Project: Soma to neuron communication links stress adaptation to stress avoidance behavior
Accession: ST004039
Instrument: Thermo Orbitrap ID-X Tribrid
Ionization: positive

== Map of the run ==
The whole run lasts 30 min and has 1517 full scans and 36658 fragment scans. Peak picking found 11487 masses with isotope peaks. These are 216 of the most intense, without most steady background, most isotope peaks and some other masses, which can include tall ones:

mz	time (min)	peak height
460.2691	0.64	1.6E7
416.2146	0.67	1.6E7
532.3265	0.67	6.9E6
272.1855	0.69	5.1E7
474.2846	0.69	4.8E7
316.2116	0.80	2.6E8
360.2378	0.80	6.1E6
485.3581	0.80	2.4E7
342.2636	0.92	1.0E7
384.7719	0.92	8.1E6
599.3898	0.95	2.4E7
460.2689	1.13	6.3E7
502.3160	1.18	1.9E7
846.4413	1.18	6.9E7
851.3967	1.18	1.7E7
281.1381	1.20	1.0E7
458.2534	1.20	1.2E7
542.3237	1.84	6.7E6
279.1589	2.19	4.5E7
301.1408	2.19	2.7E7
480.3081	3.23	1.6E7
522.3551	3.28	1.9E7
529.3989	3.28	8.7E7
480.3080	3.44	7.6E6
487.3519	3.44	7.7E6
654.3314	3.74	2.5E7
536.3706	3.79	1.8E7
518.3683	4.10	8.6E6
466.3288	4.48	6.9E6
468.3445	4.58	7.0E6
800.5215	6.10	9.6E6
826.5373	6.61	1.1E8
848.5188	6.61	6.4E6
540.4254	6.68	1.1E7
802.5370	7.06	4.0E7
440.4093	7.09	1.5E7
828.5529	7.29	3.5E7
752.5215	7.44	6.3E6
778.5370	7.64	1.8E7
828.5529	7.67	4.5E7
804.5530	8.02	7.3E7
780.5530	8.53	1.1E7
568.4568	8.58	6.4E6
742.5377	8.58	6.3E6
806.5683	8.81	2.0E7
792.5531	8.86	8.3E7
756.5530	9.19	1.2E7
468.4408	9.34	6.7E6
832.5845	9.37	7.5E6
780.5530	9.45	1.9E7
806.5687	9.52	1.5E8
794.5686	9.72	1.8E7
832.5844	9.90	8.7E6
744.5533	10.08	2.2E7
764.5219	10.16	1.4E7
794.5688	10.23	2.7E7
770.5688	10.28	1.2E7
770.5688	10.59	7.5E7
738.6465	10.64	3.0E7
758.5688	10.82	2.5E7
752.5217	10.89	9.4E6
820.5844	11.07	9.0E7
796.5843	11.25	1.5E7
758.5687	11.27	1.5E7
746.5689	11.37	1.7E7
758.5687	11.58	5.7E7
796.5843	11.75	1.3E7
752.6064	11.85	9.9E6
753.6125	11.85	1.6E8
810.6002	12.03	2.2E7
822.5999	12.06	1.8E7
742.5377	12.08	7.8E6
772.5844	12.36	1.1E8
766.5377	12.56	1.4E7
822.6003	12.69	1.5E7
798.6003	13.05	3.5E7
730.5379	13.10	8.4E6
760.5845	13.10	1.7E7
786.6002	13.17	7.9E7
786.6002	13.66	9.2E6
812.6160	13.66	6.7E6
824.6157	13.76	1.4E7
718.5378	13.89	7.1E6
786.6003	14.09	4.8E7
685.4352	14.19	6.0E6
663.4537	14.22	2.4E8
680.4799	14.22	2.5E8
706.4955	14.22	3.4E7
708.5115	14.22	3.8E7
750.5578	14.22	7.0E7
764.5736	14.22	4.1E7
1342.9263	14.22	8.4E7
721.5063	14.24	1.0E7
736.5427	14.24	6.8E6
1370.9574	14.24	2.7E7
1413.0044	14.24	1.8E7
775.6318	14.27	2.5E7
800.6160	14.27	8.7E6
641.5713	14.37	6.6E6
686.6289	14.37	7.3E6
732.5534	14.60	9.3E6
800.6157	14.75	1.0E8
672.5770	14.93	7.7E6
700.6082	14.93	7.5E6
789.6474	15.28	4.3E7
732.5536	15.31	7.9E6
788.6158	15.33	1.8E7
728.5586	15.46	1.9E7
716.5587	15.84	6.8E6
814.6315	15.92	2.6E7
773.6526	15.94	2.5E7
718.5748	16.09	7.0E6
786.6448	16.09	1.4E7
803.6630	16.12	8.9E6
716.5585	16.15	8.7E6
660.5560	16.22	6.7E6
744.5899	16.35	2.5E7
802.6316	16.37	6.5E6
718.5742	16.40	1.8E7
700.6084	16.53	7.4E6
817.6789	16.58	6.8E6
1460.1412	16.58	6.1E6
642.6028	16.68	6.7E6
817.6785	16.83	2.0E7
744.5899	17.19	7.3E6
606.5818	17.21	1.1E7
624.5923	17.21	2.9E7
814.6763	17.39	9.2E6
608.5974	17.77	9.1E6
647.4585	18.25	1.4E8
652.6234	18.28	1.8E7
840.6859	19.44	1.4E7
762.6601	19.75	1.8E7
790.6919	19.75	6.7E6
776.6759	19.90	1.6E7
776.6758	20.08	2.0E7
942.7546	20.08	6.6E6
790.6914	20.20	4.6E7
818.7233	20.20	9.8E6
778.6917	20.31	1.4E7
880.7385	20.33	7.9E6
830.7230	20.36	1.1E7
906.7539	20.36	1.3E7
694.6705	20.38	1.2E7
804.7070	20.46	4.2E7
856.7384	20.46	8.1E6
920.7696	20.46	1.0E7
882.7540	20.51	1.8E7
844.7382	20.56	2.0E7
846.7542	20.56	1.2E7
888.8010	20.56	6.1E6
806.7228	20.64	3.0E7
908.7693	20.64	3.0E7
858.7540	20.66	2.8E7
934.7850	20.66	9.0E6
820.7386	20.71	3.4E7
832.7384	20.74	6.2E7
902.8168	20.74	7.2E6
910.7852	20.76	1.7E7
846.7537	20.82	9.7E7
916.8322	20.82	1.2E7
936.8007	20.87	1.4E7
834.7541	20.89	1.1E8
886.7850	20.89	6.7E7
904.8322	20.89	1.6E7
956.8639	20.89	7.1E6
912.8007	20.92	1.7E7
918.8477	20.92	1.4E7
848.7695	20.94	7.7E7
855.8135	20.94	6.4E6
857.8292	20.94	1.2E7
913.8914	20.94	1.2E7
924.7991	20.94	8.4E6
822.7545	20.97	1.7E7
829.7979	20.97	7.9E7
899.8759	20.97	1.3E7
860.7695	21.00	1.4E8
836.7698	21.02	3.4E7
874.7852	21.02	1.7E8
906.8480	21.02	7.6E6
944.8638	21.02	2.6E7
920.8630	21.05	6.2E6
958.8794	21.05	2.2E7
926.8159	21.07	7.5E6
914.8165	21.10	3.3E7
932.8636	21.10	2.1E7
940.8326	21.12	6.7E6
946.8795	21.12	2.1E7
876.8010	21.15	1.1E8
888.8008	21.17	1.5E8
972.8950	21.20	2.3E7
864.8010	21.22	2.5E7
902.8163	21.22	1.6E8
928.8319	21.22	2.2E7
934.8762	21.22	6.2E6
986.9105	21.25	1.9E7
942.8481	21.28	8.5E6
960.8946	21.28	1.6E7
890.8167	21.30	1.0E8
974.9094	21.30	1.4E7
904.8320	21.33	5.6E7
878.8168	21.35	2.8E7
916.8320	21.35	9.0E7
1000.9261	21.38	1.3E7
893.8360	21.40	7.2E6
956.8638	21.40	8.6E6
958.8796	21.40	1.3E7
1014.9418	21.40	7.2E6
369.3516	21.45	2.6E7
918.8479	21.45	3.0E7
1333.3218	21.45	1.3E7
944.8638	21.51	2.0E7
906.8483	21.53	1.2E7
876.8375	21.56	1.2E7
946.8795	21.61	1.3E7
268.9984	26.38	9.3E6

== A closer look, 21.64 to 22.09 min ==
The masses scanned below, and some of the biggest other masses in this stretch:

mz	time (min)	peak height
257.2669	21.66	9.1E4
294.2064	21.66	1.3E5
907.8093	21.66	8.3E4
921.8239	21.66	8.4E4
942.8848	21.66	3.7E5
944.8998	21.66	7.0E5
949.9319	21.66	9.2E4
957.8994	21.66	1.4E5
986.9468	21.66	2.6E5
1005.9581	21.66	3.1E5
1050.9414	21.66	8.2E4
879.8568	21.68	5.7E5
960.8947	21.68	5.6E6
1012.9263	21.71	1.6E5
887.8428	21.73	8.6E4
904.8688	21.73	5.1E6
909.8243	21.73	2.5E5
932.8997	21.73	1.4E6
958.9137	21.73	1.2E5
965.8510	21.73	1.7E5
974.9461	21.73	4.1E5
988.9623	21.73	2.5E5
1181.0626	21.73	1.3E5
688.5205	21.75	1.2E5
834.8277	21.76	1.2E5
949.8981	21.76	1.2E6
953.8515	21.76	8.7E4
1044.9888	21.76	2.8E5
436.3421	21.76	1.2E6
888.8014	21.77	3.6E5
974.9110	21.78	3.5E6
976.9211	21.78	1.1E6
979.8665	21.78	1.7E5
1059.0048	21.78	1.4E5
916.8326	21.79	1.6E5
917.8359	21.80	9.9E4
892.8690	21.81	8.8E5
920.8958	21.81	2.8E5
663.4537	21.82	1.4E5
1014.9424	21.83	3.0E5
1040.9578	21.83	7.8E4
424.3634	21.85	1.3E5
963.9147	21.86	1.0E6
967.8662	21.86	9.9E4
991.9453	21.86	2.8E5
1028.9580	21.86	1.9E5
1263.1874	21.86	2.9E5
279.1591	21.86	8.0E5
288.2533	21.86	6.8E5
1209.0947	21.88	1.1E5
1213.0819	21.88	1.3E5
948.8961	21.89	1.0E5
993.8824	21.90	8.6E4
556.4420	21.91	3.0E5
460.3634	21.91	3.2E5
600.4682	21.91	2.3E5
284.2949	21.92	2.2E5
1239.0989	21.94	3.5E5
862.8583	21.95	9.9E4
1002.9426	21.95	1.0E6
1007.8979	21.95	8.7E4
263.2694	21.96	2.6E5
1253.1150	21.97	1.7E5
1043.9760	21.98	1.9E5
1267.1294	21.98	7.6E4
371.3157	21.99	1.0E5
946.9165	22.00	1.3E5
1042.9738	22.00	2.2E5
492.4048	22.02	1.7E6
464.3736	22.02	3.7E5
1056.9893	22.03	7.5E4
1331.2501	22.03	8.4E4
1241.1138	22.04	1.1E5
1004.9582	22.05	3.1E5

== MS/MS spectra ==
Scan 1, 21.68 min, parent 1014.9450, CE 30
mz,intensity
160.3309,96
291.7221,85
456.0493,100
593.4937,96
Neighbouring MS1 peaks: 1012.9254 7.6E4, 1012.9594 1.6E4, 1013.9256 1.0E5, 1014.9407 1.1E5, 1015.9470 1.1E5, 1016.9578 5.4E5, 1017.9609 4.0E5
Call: Ion formula probably C65H124NO6+. This scan alone may not settle the call. Some main peaks are unassigned, so the spectrum may be mixed.

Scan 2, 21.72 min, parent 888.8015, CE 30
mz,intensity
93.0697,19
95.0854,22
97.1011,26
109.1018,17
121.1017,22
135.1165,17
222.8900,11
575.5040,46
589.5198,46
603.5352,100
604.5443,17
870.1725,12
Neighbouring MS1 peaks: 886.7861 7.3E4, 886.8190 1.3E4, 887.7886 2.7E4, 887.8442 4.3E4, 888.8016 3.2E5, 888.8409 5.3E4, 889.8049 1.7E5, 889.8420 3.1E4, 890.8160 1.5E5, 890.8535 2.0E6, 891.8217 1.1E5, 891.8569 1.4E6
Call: [M+NH4]+ of TG 53:3, C56H102O6 (rule-based lipid annotation).
Fragment ions: 603.5352 = C39H71O4+ | 589.5198 = C38H69O4+ | 575.5040 = C37H67O4+ | 135.1165 = C10H15+ | 121.1017 = C9H13+ | 109.1018 = C8H13+ | 97.1011 = C7H13+ | 95.0854 = C7H11+ | 93.0697 = C7H9+

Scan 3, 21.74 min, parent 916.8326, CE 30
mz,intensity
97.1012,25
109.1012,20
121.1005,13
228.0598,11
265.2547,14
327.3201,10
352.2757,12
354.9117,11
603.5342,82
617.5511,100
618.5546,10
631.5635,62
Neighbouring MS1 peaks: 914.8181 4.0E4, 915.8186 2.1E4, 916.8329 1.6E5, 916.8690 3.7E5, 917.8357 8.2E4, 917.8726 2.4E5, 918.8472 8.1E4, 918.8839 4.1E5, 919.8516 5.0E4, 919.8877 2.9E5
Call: Likely formula C58H106O6 ([M+NH4]+, ion C58H110NO6+).
Fragment ions: 631.5635 = C41H75O4+ | 617.5511 = C40H73O4+ | 603.5342 = C39H71O4+ | 352.2757 = C25H36O+• | 121.1005 = C9H13+ | 109.1012 = C8H13+ | 97.1012 = C7H13+

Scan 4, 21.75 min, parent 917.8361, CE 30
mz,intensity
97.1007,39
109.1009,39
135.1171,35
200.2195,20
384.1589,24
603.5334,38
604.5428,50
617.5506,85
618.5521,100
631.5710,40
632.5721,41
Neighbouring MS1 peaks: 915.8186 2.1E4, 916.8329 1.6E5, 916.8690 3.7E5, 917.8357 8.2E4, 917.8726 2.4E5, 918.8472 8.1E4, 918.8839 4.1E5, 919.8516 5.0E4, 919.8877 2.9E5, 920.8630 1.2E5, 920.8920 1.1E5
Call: Composition C58H110NO6+; not identified further. What was isolated is the M+1 isotope of that ion. The spectrum may be mixed.

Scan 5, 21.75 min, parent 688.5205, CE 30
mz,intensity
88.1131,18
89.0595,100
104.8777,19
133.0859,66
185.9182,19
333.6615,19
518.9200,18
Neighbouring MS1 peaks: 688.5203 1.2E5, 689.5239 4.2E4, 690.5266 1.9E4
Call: Ion formula probably C34H74NO12+.
Candidates for C34H70O12 [M+NH4]+, with the chance of each: CCCCCCCCCCCCOCCOCCOCCOCCOCCOCCOCCOCCOCCOCCOCCO, p=0.16 | CCCCCCCOCCOCCOCCOCCOCCOCCOCCOCCOCCOCCOCCOCCCCC, p=0.03 | other, p=0.81
Fragment ions: 133.0859 = C6H13O3+ | 89.0595 = C4H9O2+

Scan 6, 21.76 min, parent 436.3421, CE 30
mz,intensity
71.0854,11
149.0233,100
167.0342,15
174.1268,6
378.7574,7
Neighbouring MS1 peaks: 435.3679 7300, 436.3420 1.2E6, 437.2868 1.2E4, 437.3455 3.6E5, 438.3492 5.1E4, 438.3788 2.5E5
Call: Likely formula C26H42O4 ([M+NH4]+, ion C26H46NO4+).
Candidates for C26H42O4 [M+NH4]+, with the chance of each: Dinonyl phthalate, CCCCCCCCCOC(=O)c1ccccc1C(=O)OCCCCCCCCC, p=0.11 | Octyl decyl phthalate, CCCCCCCCCCOC(=O)c1ccccc1C(=O)OCCCCCCCC, p=0.05 | 1-O-heptyl 2-O-undecyl benzene-1,2-dicarboxylate, CCCCCCCCCCCOC(=O)c1ccccc1C(=O)OCCCCCCC, p=0.04 | bis(2-ethylheptyl) benzene-1,2-dicarboxylate, CCCCCC(CC)COC(=O)c1ccccc1C(=O)OCC(CC)CCCCC, p=0.03 | other, p=0.77
Fragment ions: 174.1268 = C12H16N+ | 167.0342 = C8H7O4+ | 149.0233 = C8H5O3+ | 71.0854 = C5H11+

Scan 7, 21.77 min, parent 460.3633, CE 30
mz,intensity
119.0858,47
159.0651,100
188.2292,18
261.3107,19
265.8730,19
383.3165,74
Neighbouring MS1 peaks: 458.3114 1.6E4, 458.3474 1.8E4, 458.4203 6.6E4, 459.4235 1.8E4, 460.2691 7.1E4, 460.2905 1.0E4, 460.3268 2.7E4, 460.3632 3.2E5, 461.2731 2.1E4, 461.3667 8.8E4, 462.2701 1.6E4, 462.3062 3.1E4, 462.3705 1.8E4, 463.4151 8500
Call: Ion formula probably C25H50NO6+.
Fragment ions: 159.0651 = C7H11O4+ | 119.0858 = C9H11+

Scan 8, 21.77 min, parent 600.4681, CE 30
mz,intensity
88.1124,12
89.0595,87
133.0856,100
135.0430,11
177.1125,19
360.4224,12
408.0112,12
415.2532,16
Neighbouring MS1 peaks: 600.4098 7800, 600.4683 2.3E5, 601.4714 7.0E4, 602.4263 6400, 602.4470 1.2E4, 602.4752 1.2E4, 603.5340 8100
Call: Likely Polidocanol, CCCCCCCCCCCCOCCOCCOCCOCCOCCOCCOCCOCCOCCO or a close isomer (C30H62O10, [M+NH4]+).
Fragment ions: 415.2532 = C18H39O10+ (C12H27N lost) | 177.1125 = C8H17O4+ | 135.0430 = C8H7O2+ | 133.0856 = C6H13O3+ | 89.0595 = C4H9O2+

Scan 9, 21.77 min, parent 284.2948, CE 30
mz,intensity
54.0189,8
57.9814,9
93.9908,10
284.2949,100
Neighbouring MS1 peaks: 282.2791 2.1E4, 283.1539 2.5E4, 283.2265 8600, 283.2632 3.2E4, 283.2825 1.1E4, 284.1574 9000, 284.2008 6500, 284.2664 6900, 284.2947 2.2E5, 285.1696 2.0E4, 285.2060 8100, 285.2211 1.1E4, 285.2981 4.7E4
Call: Ion formula probably C18H38NO+. May be an in-source fragment.

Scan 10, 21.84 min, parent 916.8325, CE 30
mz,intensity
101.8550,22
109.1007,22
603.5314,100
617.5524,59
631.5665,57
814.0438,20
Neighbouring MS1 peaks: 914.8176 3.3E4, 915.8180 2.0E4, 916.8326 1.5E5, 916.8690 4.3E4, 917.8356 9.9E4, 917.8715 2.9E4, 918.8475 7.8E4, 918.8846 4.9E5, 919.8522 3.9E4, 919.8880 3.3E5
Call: triacylglycerol; TG 55:3; C58H106O6; [M+NH4]+.
Fragment ions: 631.5665 = C41H75O4+ | 109.1007 = C8H13+

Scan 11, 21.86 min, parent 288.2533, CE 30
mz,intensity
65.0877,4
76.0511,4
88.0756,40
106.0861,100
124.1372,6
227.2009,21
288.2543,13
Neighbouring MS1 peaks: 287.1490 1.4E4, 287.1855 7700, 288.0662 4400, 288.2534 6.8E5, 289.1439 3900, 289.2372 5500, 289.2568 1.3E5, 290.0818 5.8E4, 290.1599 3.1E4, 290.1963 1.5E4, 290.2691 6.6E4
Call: [M+H]+ of C16H33NO3: Lauryl diethanolamide, CCCCCCCCCCCC(=O)N(CCO)CCO, or an isomer much like it.
Candidates for C16H33NO3 [M+H]+, with the chance of each: Lauryl diethanolamide, CCCCCCCCCCCC(=O)N(CCO)CCO, p=0.16 | other, p=0.84
Fragment ions: 288.2543 = precursor | 227.2009 = C14H27O2+ (C2H7NO lost) | 106.0861 = C4H12NO2+ (C12H22O lost) | 88.0756 = C4H10NO+

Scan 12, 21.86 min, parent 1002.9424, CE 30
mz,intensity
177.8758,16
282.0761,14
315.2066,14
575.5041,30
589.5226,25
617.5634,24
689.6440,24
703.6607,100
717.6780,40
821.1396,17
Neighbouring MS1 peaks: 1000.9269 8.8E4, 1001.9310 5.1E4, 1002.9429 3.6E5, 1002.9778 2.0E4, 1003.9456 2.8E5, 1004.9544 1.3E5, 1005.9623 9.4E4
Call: Ion formula probably C64H124NO6+.
Fragment ions: 703.6607 = C46H87O4+ | 689.6440 = C45H85O4+ | 575.5041 = C37H67O4+

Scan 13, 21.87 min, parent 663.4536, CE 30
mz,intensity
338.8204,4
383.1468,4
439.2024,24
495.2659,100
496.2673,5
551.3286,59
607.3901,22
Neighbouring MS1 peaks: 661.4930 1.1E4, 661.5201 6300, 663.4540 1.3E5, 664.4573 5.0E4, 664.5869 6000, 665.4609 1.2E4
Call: Neutral formula C42H63O4P ([M+H]+); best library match Tris(2,4-di-tert-butylphenyl)phosphate, SMILES CC(C)(C)c1ccc(OP(=O)(Oc2ccc(C(C)(C)C)cc2C(C)(C)C)Oc2ccc(C(C)(C)C)cc2C(C)(C)C)c(C(C)(C)C)c1.
Fragment ions: 607.3901 = C38H56O4P+ (C4H8 lost) | 551.3286 = C34H48O4P+ (C8H16 lost) | 495.2659 = C30H40O4P+ (C12H24 lost) | 439.2024 = C26H32O4P+

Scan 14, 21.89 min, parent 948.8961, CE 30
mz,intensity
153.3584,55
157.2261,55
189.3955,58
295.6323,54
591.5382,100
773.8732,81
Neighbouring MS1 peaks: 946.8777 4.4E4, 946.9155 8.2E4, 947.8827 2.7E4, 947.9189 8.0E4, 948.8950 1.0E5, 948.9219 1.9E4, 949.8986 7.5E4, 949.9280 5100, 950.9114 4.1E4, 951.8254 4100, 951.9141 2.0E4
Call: Composition C60H118NO6+; not identified further. This scan alone may not settle the call. Some main peaks are unassigned, so the spectrum may be mixed.

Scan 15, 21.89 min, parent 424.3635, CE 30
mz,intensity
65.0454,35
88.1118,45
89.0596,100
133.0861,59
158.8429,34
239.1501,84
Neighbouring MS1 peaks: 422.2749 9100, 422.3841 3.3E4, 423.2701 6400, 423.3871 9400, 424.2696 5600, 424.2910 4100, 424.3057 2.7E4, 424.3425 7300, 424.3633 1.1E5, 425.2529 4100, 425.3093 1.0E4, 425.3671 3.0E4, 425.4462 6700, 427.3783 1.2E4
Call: Composition C22H50NO6+; not identified further.

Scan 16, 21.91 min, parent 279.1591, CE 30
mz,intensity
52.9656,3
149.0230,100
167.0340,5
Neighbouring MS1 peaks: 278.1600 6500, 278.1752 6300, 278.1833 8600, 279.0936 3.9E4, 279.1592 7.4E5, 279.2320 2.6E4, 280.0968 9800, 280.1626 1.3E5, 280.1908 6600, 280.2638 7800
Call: Composition C16H23O4+; not identified further.
Candidates for C16H22O4 [M+H]+, with the chance of each: Diisobutyl phthalate, CC(C)COC(=O)c1ccccc1C(=O)OCC(C)C, p=0.26 | Octyl hydrogen phthalate, CCCCCCCCOC(=O)c1ccccc1C(=O)O, p=0.06 | Dibutyl phthalate, CCCCOC(=O)c1ccccc1C(=O)OCCCC, p=0.05 | other, p=0.63
Fragment ions: 167.0340 = C8H7O4+ (C8H16 lost) | 149.0230 = C8H5O3+ (C8H18O lost)

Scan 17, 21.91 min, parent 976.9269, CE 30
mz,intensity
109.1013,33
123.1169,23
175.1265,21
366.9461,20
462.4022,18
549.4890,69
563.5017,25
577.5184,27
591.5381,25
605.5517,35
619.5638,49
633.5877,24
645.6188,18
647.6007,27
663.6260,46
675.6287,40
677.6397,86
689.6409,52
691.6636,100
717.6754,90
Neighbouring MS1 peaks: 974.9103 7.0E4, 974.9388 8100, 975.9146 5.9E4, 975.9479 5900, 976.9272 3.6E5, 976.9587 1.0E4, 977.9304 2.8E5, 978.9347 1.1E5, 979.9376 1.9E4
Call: triacylglycerol; TG 59:1; C62H118O6; [M+NH4]+.
Fragment ions: 717.6754 = C47H89O4+ | 675.6287 = C44H83O4+ | 663.6260 = C43H83O4+ | 645.6188 = C43H81O3+ | 619.5638 = C40H75O4+ | 577.5184 = C37H69O4+ | 563.5017 = C36H67O4+ | 123.1169 = C9H15+ | 109.1013 = C8H13+

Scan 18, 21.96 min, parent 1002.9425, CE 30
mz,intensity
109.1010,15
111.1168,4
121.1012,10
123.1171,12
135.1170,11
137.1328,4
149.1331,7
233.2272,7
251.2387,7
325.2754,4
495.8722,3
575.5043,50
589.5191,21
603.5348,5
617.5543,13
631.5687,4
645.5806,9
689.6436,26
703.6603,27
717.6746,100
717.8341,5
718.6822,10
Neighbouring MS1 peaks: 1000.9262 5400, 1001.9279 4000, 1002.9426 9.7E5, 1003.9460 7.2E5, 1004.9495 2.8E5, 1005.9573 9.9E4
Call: triacylglycerol; TG 61:2; C64H120O6; [M+NH4]+. Only the total of carbons and double bonds is known.
Fragment ions: 717.6746 = C47H89O4+ | 703.6603 = C46H87O4+ | 689.6436 = C45H85O4+ | 645.5806 = C42H77O4+ | 603.5348 = C39H71O4+ | 589.5191 = C38H69O4+ | 149.1331 = C11H17+ | 135.1170 = C10H15+ | 123.1171 = C9H15+ | 121.1012 = C9H13+ | 111.1168 = C8H15+ | 109.1010 = C8H13+

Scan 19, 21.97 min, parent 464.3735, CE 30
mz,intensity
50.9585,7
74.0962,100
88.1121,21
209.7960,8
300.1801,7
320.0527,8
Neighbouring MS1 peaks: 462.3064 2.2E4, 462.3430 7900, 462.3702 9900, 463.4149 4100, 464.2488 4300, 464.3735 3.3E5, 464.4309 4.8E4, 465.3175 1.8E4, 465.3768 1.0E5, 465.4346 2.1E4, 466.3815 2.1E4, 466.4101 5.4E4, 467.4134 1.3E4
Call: Ion formula probably C28H50NO4+.
Fragment ions: 88.1121 = C5H14N+ | 74.0962 = C4H12N+

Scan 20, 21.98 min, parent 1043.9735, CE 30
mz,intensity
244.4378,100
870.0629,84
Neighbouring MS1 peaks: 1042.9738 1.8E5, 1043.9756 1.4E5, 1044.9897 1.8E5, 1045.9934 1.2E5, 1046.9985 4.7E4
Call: Ion formula probably C67H128NO6+. What was isolated is the M+1 isotope of that ion.

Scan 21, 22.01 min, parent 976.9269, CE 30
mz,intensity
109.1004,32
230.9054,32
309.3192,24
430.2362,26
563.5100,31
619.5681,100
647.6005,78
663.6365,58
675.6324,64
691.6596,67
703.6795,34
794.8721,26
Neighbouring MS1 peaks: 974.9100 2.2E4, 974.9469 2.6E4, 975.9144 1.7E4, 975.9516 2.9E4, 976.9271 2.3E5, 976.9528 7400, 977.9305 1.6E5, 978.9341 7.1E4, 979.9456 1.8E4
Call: Ion formula probably C62H122NO6+. This scan alone may not settle the call.

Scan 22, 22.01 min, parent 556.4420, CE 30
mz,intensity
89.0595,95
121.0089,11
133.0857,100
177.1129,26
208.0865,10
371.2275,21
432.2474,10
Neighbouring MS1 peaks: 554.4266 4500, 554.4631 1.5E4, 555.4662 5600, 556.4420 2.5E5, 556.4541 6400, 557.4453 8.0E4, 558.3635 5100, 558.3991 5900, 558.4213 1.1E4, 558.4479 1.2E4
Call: Likely Octaethylene glycol monododecyl ether, CCCCCCCCCCCCOCCOCCOCCOCCOCCOCCOCCOCCO or a close isomer (C28H58O9, [M+NH4]+).
Fragment ions: 371.2275 = C16H35O9+ (C12H27N lost) | 133.0857 = C6H13O3+ | 89.0595 = C4H9O2+

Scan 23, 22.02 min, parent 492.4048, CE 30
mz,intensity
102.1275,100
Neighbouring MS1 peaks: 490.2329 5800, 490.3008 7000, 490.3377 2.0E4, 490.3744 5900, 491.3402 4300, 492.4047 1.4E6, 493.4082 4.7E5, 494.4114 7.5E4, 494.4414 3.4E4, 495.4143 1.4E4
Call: Ion formula probably C30H54NO4+. This scan alone may not settle the call.
Fragment ions: 102.1275 = C6H16N+

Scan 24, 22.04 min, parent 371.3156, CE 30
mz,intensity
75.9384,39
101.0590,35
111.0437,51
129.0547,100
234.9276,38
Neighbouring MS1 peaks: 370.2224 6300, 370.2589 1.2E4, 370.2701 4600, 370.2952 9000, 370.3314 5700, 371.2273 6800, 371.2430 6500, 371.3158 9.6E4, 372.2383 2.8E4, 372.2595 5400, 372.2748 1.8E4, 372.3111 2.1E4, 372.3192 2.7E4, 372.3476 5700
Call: Composition C22H43O4+; not identified further.
Fragment ions: 129.0547 = C6H9O3+ | 111.0437 = C6H7O2+ | 101.0590 = C5H9O2+

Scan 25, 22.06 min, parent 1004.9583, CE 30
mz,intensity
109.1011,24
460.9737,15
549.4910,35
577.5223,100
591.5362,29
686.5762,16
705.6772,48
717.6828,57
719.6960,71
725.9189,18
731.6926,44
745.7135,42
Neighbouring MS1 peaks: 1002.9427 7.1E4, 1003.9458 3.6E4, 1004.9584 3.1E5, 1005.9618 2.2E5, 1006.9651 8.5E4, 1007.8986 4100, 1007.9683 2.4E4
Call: Ion formula probably C64H126NO6+.

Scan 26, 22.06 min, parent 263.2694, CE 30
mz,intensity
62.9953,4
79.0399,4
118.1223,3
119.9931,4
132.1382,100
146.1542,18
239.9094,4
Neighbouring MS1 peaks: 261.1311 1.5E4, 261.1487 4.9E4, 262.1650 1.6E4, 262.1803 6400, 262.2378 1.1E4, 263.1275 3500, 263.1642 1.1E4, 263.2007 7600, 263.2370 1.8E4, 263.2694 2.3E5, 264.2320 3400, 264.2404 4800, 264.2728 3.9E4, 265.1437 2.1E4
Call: Ion formula probably C14H35N2O2+. This scan alone may not settle the call.
Fragment ions: 146.1542 = C8H20NO+ (C6H15NO lost) | 132.1382 = C7H18NO+ (C7H17NO lost)

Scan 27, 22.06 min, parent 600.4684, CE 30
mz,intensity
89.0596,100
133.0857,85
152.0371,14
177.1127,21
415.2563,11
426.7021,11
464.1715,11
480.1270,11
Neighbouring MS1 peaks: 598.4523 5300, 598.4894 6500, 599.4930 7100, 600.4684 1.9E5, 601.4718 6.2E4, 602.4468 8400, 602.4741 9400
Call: Tentatively Polidocanol, CCCCCCCCCCCCOCCOCCOCCOCCOCCOCCOCCOCCOCCO or a related isomer (C30H62O10, [M+NH4]+). Likely class: Organooxygen compounds.
Fragment ions: 177.1127 = C8H17O4+ | 133.0857 = C6H13O3+ | 89.0596 = C4H9O2+

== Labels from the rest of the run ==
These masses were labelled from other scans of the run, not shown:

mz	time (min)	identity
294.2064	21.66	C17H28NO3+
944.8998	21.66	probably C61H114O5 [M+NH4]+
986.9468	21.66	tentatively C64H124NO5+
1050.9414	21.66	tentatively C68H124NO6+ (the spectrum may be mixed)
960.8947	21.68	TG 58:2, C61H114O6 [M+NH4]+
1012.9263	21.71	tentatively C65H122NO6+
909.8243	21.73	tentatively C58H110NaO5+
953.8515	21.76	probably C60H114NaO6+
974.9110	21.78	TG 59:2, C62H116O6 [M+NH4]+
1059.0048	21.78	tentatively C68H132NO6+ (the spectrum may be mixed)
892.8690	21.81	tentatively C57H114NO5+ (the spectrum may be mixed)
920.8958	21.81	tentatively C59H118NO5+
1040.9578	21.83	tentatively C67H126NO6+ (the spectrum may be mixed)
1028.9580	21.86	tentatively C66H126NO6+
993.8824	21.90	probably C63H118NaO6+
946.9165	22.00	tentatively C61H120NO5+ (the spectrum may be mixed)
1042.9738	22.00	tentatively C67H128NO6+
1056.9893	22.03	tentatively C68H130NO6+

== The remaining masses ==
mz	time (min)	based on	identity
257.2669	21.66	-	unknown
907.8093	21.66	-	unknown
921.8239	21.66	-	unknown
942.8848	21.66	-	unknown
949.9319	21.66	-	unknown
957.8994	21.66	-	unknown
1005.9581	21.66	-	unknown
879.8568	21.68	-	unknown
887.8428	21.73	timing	probably [M+H]+ of the molecule that gives 909.8243 (tentatively C58H110O5)
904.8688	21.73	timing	probably [M+NH4]+ of the molecule that gives 909.8243 (tentatively C58H110O5)
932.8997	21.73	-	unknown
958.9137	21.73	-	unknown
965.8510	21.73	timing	probably [M+Na]+ of the molecule that gives 960.8947 (TG 58:2)
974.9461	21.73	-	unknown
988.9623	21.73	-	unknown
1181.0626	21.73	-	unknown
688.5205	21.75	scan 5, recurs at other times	tentatively C34H74NO12+ (perhaps background, or a peak's tail)
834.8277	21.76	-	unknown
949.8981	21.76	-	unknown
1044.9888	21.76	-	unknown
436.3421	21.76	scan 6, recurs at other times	probably C26H42O4 [M+NH4]+ (perhaps background, or a peak's tail)
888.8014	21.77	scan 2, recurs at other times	TG 53:3, C56H102O6 [M+NH4]+ (perhaps background, or a peak's tail)
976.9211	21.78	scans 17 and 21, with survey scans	probably an isotope peak of 974.9110, and not the ion that its scan alone suggests
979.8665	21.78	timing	probably [M+Na]+ of the molecule that gives 974.9110 (TG 59:2)
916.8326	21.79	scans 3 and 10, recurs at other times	TG 55:3, C58H106O6 [M+NH4]+ (perhaps background, or a peak's tail)
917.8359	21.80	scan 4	perhaps an isotope peak of C58H110NO6+
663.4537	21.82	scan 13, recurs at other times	putatively Tris(2,4-di-tert-butylphenyl)phosphate, C42H63O4P [M+H]+, usually a lab contaminant (perhaps background, or a peak's tail)
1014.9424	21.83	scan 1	tentatively C65H124NO6+ (the spectrum may be mixed)
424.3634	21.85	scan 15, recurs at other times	C22H50NO6+ (perhaps background, or a peak's tail)
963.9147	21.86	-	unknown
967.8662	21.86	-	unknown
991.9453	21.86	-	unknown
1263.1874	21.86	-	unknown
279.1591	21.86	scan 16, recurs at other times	C16H23O4+ (perhaps background, or a peak's tail)
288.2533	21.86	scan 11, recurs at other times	Lauryl diethanolamide or an isomer, C16H33NO3 [M+H]+, usually a lab contaminant (perhaps background, or a peak's tail)
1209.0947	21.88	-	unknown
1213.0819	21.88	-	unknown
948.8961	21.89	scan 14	probably C60H118NO6+ (the spectrum may be mixed)
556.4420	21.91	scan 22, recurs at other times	likely Octaethylene glycol monododecyl ether or an isomer, C28H58O9 [M+NH4]+, usually a lab contaminant (perhaps background, or a peak's tail)
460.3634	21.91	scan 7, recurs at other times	tentatively C25H50NO6+ (perhaps background, or a peak's tail)
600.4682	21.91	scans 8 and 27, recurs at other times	likely Polidocanol or an isomer, C30H62O10 [M+NH4]+, usually a lab contaminant (perhaps background, or a peak's tail)
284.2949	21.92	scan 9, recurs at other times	tentatively C18H38NO+ (perhaps background, or a peak's tail)
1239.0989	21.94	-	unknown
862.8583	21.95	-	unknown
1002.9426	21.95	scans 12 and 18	TG 61:2, C64H120O6 [M+NH4]+
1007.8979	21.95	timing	probably [M+Na]+ of the molecule that gives 1002.9426 (TG 61:2)
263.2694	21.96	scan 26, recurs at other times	tentatively C14H35N2O2+ (perhaps background, or a peak's tail)
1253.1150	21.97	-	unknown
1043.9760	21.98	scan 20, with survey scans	probably an isotope peak of 1042.9738
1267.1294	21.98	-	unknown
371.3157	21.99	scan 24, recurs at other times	C22H43O4+ (perhaps background, or a peak's tail)
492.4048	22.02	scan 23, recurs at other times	tentatively C30H54NO4+ (perhaps background, or a peak's tail)
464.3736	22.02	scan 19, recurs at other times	tentatively C28H50NO4+ (perhaps background, or a peak's tail)
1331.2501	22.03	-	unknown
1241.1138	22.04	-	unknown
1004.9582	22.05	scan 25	tentatively C64H126NO6+

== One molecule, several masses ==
- At 21.68 min, 2 masses probably come from one molecule, TG 58:2 (C61H114O6): 960.8947 [M+NH4]+ and 965.8510 [M+Na]+.
- At 21.73 min, 3 masses probably come from one molecule, C58H110O5: 909.8243 [M+Na]+, 887.8428 [M+H]+ and 904.8688 [M+NH4]+.
- At 21.78 min, 2 masses probably come from one molecule, TG 59:2 (C62H116O6): 974.9110 [M+NH4]+ and 979.8665 [M+Na]+.
- At 21.95 min, 2 masses probably come from one molecule, TG 61:2 (C64H120O6): 1002.9426 [M+NH4]+ and 1007.8979 [M+Na]+.